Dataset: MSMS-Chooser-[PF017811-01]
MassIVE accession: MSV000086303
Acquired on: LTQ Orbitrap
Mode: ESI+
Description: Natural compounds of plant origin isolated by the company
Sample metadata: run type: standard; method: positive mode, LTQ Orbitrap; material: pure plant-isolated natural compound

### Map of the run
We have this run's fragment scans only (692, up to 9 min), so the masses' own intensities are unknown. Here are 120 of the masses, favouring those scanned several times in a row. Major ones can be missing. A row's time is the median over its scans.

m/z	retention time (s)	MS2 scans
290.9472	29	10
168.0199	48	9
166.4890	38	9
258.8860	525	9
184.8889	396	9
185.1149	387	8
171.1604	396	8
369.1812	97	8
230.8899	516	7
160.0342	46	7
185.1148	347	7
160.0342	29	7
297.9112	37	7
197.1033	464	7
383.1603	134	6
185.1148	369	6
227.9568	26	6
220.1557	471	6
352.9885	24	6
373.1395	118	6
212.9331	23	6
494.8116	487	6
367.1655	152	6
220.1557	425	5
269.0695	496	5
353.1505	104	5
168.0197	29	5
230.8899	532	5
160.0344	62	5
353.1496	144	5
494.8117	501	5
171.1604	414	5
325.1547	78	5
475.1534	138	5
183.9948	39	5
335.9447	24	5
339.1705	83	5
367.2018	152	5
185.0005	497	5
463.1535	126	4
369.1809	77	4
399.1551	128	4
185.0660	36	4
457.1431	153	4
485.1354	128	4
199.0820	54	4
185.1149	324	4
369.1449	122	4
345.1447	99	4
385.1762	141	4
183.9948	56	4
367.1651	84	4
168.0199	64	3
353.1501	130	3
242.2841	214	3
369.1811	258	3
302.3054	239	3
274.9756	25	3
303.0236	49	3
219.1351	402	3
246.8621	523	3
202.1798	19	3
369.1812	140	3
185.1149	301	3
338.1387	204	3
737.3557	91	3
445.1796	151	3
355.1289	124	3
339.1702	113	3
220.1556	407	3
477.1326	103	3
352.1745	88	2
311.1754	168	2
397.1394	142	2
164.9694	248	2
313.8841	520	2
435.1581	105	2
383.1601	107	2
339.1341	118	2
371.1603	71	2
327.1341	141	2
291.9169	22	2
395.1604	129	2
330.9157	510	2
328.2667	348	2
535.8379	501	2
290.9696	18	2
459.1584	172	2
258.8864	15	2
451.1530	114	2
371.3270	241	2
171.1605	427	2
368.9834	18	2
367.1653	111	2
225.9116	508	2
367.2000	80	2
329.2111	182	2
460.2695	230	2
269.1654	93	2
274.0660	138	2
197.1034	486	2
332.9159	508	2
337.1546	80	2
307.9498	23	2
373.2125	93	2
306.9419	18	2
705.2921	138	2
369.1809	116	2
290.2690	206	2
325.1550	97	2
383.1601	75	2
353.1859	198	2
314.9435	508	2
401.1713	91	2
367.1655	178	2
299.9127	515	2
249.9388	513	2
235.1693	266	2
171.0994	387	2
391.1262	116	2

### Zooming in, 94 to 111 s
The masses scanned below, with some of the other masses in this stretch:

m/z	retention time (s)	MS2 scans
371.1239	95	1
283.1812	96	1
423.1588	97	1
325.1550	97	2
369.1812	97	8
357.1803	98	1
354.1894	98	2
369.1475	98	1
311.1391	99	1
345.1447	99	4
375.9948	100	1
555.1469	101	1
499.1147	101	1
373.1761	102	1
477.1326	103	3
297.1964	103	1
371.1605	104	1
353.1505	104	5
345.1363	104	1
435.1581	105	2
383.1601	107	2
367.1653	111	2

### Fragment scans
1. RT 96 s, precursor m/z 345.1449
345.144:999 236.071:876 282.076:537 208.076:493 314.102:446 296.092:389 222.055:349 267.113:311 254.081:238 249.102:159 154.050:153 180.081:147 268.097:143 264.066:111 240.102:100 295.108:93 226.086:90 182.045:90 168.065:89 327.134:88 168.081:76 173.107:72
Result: Ion C18H21N2O5+, likely [M+H]+ of C18H20N2O5; structure open.
Peak assignments: 345.144 precursor; 327.134 C18H19N2O4+ (H2O lost); 314.102 C17H16NO5+ (CH5N lost); 296.092 C17H14NO4+; 295.108 C17H15N2O3+; 282.076 C16H12NO4+; 268.097 C16H14NO3+ (C2H7NO2 lost); 267.113 C16H15N2O2+ (C2H6O3 lost); 264.066 C16H10NO3+; 254.081 C15H12NO3+ (C3H9NO2 lost); 249.102 C16H13N2O+; 240.102 C15H14NO2+ (C3H7NO3 lost); 236.071 C15H10NO2+; 226.086 C14H12NO2+ (C4H9NO3 lost); 208.076 C14H10NO+ (C4H11NO4 lost); 182.045 C8H8NO4+ (C10H13NO lost); 180.081 C13H10N+ (C5H11NO5 lost); 173.107 C11H13N2+ (C7H8O5 lost); 168.081 C12H10N+ (C6H11NO5 lost); 168.065 C8H10NO3+ (C10H11NO2 lost); 154.050 C7H8NO3+ (C11H13NO2 lost)

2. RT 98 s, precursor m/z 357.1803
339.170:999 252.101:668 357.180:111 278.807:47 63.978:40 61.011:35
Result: Ion formula probably C20H25N2O4+.
Peak assignments: 357.180 precursor; 339.170 C20H23N2O3+ (H2O lost); 252.101 C16H14NO2+ (C4H11NO2 lost)

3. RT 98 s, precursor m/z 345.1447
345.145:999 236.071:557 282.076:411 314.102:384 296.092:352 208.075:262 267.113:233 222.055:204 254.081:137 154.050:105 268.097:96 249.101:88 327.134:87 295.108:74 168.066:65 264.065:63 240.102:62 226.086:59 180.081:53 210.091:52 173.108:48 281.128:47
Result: Ion C18H21N2O5+, likely [M+H]+ of C18H20N2O5; structure open.
Peak assignments: 345.145 precursor; 327.134 C18H19N2O4+ (H2O lost); 314.102 C17H16NO5+ (CH5N lost); 296.092 C17H14NO4+; 295.108 C17H15N2O3+; 282.076 C16H12NO4+; 281.128 C17H17N2O2+ (CH2O2 + H2O lost); 268.097 C16H14NO3+ (C2H7NO2 lost); 267.113 C16H15N2O2+ (C2H6O3 lost); 264.065 C16H10NO3+; 254.081 C15H12NO3+ (C3H9NO2 lost); 249.101 C16H13N2O+; 240.102 C15H14NO2+ (C3H7NO3 lost); 236.071 C15H10NO2+; 226.086 C14H12NO2+ (C4H9NO3 lost); 210.091 C14H12NO+ (C4H9NO4 lost); 208.075 C14H10NO+ (C4H11NO4 lost); 180.081 C13H10N+ (C5H11NO5 lost); 173.108 C11H13N2+ (C7H8O5 lost); 168.066 C8H10NO3+ (C10H11NO2 lost); 154.050 C7H8NO3+ (C11H13NO2 lost)

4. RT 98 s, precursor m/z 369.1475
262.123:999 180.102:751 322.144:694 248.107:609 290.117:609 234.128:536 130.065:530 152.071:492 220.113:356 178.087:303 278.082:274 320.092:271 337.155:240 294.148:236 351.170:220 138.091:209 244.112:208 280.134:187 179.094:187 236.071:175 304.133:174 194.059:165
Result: Fragments with one fitting formula: 152.071 C8H10NO2+, 138.091 C8H12NO+, 130.065 C9H8N+. Possible markers: 130.065 (indole methylene).

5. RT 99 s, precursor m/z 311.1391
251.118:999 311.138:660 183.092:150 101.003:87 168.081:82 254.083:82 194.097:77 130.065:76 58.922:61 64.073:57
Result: Best structure, with high confidence: Orantinib, Cc1[nH]c(C=C2C(O)=Nc3ccccc32)c(C)c1CCC(=O)O (C18H18N2O3, [M+H]+). Likely class: Indoles and derivatives.
Possible structures for C18H18N2O3 [M+H]+ (probability): Orantinib, Cc1[nH]c(C=C2C(O)=Nc3ccccc32)c(C)c1CCC(=O)O (96%); something else (4%)
Peak assignments: 311.138 precursor; 251.118 C16H15N2O+ from *Cc1c(C)[nH]c(C=C2C(O)=Nc3ccccc32)c1C; 194.097 C14H12N+ (C4H7NO3 lost); 183.092 C12H11N2+ (C6H8O3 lost); 168.081 C12H10N+ (C6H9NO3 lost); 130.065 C9H8N+ (C9H11NO3 lost)

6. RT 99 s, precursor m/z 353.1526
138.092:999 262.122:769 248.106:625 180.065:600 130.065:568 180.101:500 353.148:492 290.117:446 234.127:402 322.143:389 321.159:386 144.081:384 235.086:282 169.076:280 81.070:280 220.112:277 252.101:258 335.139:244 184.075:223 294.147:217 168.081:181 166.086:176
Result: Fragments with one fitting formula: 144.081 C10H10N+, 138.092 C8H12NO+, 130.065 C9H8N+, 81.070 C6H9+. Possible markers: 130.065 (indole methylene).

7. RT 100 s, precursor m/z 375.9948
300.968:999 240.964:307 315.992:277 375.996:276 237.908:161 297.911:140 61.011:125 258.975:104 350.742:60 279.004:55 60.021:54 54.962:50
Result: Likely inorganic or metal-containing ion.

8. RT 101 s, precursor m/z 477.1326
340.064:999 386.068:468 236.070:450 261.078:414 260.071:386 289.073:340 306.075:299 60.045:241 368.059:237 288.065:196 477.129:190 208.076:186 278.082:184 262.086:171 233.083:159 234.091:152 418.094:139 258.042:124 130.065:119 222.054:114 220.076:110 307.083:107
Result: Ion C22H25N2O8S+, likely [M+H]+ of C22H24N2O8S; structure open.
Peak assignments: 477.129 precursor; 418.094 C20H20NO7S+ (C2H5NO lost); 386.068 C19H16NO6S+ (C3H9NO2 lost); 368.059 C19H14NO5S+; 340.064 C18H14NO4S+ (C4H11NO4 lost); 307.083 C12H19O7S+ (C10H6N2O lost); 306.075 C18H12NO4+; 289.073 C12H17O6S+ (C10H8N2O2 lost); 288.065 C12H16O6S+•; 278.082 C17H12NO3+ (C5H13NO5S lost); 262.086 C17H12NO2+; 260.071 C17H10NO2+; 258.042 C10H12NO5S+; 236.070 C15H10NO2+; 234.091 C16H12NO+; 222.054 C14H8NO2+; 208.076 C14H10NO+; 130.065 C9H8N+; 60.045 C2H6NO+

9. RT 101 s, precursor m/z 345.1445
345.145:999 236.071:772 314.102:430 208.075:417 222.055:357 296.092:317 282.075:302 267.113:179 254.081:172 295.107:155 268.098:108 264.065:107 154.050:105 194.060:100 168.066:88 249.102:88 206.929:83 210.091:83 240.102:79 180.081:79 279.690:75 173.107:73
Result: Ion C18H21N2O5+, likely [M+H]+ of C18H20N2O5; structure open.
Peak assignments: 345.145 precursor; 314.102 C17H16NO5+ (CH5N lost); 296.092 C17H14NO4+; 295.107 C17H15N2O3+; 282.075 C16H12NO4+; 268.098 C16H14NO3+ (C2H7NO2 lost); 267.113 C16H15N2O2+ (C2H6O3 lost); 264.065 C16H10NO3+; 254.081 C15H12NO3+ (C3H9NO2 lost); 249.102 C16H13N2O+; 240.102 C15H14NO2+ (C3H7NO3 lost); 236.071 C15H10NO2+; 210.091 C14H12NO+ (C4H9NO4 lost); 208.075 C14H10NO+ (C4H11NO4 lost); 194.060 C13H8NO+ (C5H13NO4 lost); 180.081 C13H10N+ (C5H11NO5 lost); 173.107 C11H13N2+ (C7H8O5 lost); 168.066 C8H10NO3+ (C10H11NO2 lost); 154.050 C7H8NO3+ (C11H13NO2 lost)

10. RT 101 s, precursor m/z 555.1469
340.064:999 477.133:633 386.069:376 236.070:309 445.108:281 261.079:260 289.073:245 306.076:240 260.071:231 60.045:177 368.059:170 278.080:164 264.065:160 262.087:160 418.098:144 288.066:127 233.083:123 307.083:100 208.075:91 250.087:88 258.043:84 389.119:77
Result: Fragments with one fitting formula: 60.045 C2H6NO+. Tentative formulas, best first: C24H31N2O9S2+, score 0.12.

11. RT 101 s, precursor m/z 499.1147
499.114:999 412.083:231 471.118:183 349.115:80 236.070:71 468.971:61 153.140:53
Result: Appears at about the same time as scan 8, and together they fit one molecule, C22H24N2O8S, as [M+H]+ there and [M+Na]+ here. That would make the ion C22H24N2NaO8S+.
Peak assignments: 499.114 precursor; 471.118 C21H24N2NaO7S+ (CO lost); 349.115 C18H18N2NaO4+ (C4H6O4S lost); 153.140 C9H17N2+

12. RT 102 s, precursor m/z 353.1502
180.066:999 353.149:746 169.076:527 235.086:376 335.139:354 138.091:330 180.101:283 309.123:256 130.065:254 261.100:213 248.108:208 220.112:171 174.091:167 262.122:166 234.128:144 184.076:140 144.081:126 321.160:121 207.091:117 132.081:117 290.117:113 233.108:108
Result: Ion formula probably C20H21N2O4+.
Peak assignments: 353.149 precursor; 335.139 C20H19N2O3+ (H2O lost); 309.123 C18H17N2O3+ (C2H4O lost); 290.117 C19H16NO2+ (CH5NO2 lost); 262.122 C18H16NO+ (C2H5NO3 lost); 261.100 C14H15NO4+•; 235.086 C15H11N2O+ (C5H10O3 lost); 234.128 C17H16N+ (C3H5NO4 lost); 233.108 C16H13N2+ (C4H8O4 lost); 220.112 C16H14N+ (C4H7NO4 lost); 207.091 C14H11N2+ (C6H10O4 lost); 184.076 C12H10NO+ (C8H11NO3 lost); 180.101 C10H14NO2+ (C10H7NO2 lost); 180.066 C9H10NO3+ (C11H11NO lost); 174.091 C11H12NO+ (C9H9NO3 lost); 169.076 C11H9N2+ (C9H12O4 lost); 144.081 C10H10N+; 138.091 C8H12NO+; 132.081 C9H10N+; 130.065 C9H8N+

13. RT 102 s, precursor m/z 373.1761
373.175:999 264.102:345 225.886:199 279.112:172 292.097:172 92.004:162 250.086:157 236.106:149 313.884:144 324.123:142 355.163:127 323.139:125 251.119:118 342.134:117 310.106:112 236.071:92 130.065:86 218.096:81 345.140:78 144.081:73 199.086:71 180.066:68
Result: Ion formula probably C20H25N2O5+.
Peak assignments: 373.175 precursor; 342.134 C19H20NO5+ (CH5N lost); 324.123 C19H18NO4+; 323.139 C19H19N2O3+; 310.106 C18H16NO4+; 292.097 C18H14NO3+; 279.112 C17H15N2O2+; 264.102 C17H14NO2+; 251.119 C16H15N2O+ (C4H10O4 lost); 236.106 C16H14NO+ (C4H11NO4 lost); 199.086 C12H11N2O+ (C8H14O4 lost); 180.066 C9H10NO3+ (C11H15NO2 lost); 144.081 C10H10N+; 130.065 C9H8N+

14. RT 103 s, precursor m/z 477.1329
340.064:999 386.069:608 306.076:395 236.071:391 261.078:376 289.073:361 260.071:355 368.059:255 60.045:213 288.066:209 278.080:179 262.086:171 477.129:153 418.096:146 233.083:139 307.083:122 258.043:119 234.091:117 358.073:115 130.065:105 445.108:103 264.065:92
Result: Ion C22H25N2O8S+, likely [M+H]+ of C22H24N2O8S; structure open.
Peak assignments: 477.129 precursor; 445.108 C21H21N2O7S+ (CH4O lost); 418.096 C20H20NO7S+ (C2H5NO lost); 386.069 C19H16NO6S+ (C3H9NO2 lost); 368.059 C19H14NO5S+; 358.073 C18H16NO5S+ (C4H9NO3 lost); 340.064 C18H14NO4S+ (C4H11NO4 lost); 307.083 C12H19O7S+ (C10H6N2O lost); 306.076 C18H12NO4+; 289.073 C12H17O6S+ (C10H8N2O2 lost); 288.066 C12H16O6S+•; 278.080 C17H12NO3+ (C5H13NO5S lost); 264.065 C16H10NO3+; 262.086 C17H12NO2+; 260.071 C17H10NO2+; 258.043 C10H12NO5S+; 236.071 C15H10NO2+; 234.091 C16H12NO+; 233.083 C16H11NO+•; 130.065 C9H8N+; 60.045 C2H6NO+

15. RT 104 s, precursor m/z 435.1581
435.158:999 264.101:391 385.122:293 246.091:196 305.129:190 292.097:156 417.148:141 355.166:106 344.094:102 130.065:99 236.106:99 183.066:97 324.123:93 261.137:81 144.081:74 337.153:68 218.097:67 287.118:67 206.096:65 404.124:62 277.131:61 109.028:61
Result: Mass differences fit H2O to 417.148, C3H9NO2 to 344.094. Tentative formulas, best first: C21H27N2O6S+, score 0.58. If right, neutral C21H26N2O6S, [M+H]+. Under C21H27N2O6S+: fragment formulas: 417.148 C21H25N2O5S+, 385.122 C20H21N2O4S+, 355.166 C20H23N2O4+, 344.094 C18H18NO4S+, 337.153 C20H21N2O3+, 324.123 C19H18NO4+, 305.129 C19H17N2O2+, 292.097 C18H14NO3+, 287.118 C19H15N2O+, 264.101 C17H14NO2+, 236.106 C16H14NO+, 218.097 C16H12N+, 206.096 C15H12N+, 144.081 C10H10N+, 130.065 C9H8N+, 109.028 C6H5O2+.

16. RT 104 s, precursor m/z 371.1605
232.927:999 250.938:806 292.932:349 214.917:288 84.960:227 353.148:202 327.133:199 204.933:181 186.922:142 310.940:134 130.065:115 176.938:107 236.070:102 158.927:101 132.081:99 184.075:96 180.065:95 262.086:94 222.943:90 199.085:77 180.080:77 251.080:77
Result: Ion formula probably C20H23N2O5+. A better scan would help confirm this. Some main peaks are unassigned, so the spectrum may be mixed.

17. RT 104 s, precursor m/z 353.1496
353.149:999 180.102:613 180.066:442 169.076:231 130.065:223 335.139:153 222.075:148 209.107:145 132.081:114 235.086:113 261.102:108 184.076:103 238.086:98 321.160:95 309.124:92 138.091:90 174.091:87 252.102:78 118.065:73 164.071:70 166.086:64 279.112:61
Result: Probably not a sample metabolite as such: calcium adduct ion, CaC17H26N2O2Na+.

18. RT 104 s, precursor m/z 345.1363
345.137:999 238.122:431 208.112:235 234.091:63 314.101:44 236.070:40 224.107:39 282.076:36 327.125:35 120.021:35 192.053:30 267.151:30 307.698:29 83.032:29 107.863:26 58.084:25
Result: Tentative formulas, best first: C19H22ClN2O2+, score 0.77; C18H22N2O3P+, score 0.22. If right, neutral C19H21ClN2O2, [M+H]+. Under C19H22ClN2O2+: assigned ions: 327.125 C19H20ClN2O+, 238.122 C16H16NO+, 234.091 C16H12NO+, 224.107 C15H14NO+, 208.112 C15H14N+, 120.021 C4H7ClNO+.

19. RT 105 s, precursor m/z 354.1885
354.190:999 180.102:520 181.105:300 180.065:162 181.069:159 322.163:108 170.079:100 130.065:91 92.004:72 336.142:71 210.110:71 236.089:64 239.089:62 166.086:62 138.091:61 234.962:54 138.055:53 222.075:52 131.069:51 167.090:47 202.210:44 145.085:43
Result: Fragments with one fitting formula: 138.091 C8H12NO+, 138.055 C7H8NO2+, 130.065 C9H8N+. Possible markers: 130.065 (indole methylene).

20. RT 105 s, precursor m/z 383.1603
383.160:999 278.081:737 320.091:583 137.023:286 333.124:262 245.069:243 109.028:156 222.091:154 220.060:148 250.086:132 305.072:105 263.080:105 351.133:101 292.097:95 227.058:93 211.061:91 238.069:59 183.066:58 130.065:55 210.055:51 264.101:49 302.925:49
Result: Ion C21H23N2O5+, likely [M+H]+ of C21H22N2O5; structure open.
Peak assignments: 383.160 precursor; 351.133 C20H19N2O4+ (CH4O lost); 333.124 C20H17N2O3+; 320.091 C19H14NO4+; 292.097 C18H14NO3+ (C3H9NO2 lost); 278.081 C17H12NO3+ (C4H11NO2 lost); 264.101 C17H14NO2+ (C4H9NO3 lost); 263.080 C13H13NO5+•; 250.086 C16H12NO2+ (C5H11NO3 lost); 245.069 C13H11NO4+•; 227.058 C13H9NO3+•; 222.091 C15H12NO+ (C6H11NO4 lost); 220.060 C11H10NO4+ (C10H13NO lost); 211.061 C10H11O5+ (C11H12N2 lost); 210.055 C13H8NO2+ (C8H15NO3 lost); 183.066 C9H11O4+; 137.023 C7H5O3+; 130.065 C9H8N+; 109.028 C6H5O2+

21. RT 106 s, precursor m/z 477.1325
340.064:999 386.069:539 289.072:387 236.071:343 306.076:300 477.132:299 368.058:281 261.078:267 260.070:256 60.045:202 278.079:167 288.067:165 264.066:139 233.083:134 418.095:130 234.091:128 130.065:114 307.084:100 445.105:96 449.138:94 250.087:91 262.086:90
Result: Ion C22H25N2O8S+, likely [M+H]+ of C22H24N2O8S; structure open.
Peak assignments: 477.132 precursor; 449.138 C21H25N2O7S+ (CO lost); 445.105 C21H21N2O7S+ (CH4O lost); 418.095 C20H20NO7S+ (C2H5NO lost); 386.069 C19H16NO6S+ (C3H9NO2 lost); 368.058 C19H14NO5S+; 340.064 C18H14NO4S+ (C4H11NO4 lost); 307.084 C12H19O7S+ (C10H6N2O lost); 306.076 C18H12NO4+; 289.072 C12H17O6S+ (C10H8N2O2 lost); 288.067 C15H14NO3S+ (C7H11NO5 lost); 278.079 C14H14O6+•; 264.066 C16H10NO3+; 262.086 C17H12NO2+; 260.070 C17H10NO2+; 250.087 C16H12NO2+; 236.071 C15H10NO2+; 234.091 C16H12NO+; 130.065 C9H8N+; 60.045 C2H6NO+

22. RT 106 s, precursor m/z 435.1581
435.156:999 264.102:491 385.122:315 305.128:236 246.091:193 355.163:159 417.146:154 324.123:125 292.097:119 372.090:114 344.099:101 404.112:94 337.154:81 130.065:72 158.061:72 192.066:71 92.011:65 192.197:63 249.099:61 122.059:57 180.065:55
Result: Mass differences fit H2O to 417.146. Fragments with one fitting formula: 130.065 C9H8N+.

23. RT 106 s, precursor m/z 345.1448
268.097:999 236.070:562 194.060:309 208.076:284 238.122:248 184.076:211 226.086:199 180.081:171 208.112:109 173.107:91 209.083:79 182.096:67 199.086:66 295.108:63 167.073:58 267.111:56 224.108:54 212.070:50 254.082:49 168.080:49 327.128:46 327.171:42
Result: Tentative formulas, best first: C18H21N2O5+, score 0.86. If right, neutral C18H20N2O5, [M+H]+. Under C18H21N2O5+: assigned ions: 295.108 C17H15N2O3+, 268.097 C16H14NO3+, 254.082 C15H12NO3+, 238.122 C16H16NO+, 236.070 C15H10NO2+, 226.086 C14H12NO2+, 212.070 C13H10NO2+, 208.112 C15H14N+, 208.076 C14H10NO+, 199.086 C12H11N2O+, 194.060 C13H8NO+, 184.076 C12H10NO+, 182.096 C13H12N+, 180.081 C13H10N+, 173.107 C11H13N2+, 168.080 C12H10N+.

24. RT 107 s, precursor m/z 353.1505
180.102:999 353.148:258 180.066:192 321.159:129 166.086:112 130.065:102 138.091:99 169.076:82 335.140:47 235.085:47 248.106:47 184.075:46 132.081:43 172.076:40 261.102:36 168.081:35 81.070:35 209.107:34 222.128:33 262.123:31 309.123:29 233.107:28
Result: Probably not a sample metabolite as such: calcium adduct ion, CaC17H26N2O2Na+.

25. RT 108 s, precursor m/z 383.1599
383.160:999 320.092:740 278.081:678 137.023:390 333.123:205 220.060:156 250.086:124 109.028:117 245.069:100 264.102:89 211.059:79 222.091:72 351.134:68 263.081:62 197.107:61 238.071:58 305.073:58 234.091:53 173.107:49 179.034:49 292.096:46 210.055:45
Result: Ion C21H23N2O5+, likely [M+H]+ of C21H22N2O5; structure open.
Peak assignments: 383.160 precursor; 351.134 C20H19N2O4+ (CH4O lost); 333.123 C20H17N2O3+; 320.092 C19H14NO4+; 292.096 C18H14NO3+ (C3H9NO2 lost); 278.081 C17H12NO3+ (C4H11NO2 lost); 264.102 C17H14NO2+ (C4H9NO3 lost); 263.081 C16H11N2O2+ (C5H12O3 lost); 250.086 C16H12NO2+ (C5H11NO3 lost); 245.069 C13H11NO4+•; 238.071 C11H12NO5+ (C10H11N lost); 234.091 C16H12NO+ (C5H11NO4 lost); 222.091 C15H12NO+ (C6H11NO4 lost); 220.060 C11H10NO4+ (C10H13NO lost); 211.059 C10H11O5+ (C11H12N2 lost); 210.055 C13H8NO2+ (C8H15NO3 lost); 197.107 C13H13N2+ (C8H10O5 lost); 179.034 C9H7O4+; 173.107 C11H13N2+; 137.023 C7H5O3+; 109.028 C6H5O2+

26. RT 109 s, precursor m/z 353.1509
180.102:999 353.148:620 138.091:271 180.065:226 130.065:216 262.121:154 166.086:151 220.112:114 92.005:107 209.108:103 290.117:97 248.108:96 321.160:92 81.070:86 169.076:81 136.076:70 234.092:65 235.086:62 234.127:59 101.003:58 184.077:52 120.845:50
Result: Probably not a sample metabolite as such: calcium adduct ion, CaC17H26N2O2Na+.

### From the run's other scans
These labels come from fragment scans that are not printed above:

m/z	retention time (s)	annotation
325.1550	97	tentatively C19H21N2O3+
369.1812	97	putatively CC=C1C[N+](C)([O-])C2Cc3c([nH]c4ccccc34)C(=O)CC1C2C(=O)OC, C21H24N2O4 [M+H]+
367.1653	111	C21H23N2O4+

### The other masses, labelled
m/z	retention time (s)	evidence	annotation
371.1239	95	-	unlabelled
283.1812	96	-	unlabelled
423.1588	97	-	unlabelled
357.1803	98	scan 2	tentatively C20H25N2O4+
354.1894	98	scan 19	unlabelled
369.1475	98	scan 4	unlabelled
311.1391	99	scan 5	Orantinib, C18H18N2O3 [M+H]+
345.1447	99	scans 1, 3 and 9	probably C18H20N2O5 [M+H]+
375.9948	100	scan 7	probably an inorganic or metal-containing ion
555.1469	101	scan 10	unlabelled
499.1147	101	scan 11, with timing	probably [M+Na]+ of the molecule that gives 477.1326 (C22H24N2O8S)
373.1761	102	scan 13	tentatively C20H25N2O5+
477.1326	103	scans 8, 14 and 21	probably C22H24N2O8S [M+H]+
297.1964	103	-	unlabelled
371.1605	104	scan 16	tentatively C20H23N2O5+ (the spectrum may be mixed)
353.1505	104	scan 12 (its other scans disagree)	tentatively C20H21N2O4+
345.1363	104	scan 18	unlabelled
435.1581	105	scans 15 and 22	unlabelled
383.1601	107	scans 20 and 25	probably C21H22N2O5 [M+H]+

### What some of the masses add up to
- At 103 s, 2 masses probably come from one molecule, C22H24N2O8S: 477.1326 [M+H]+ and 499.1147 [M+Na]+.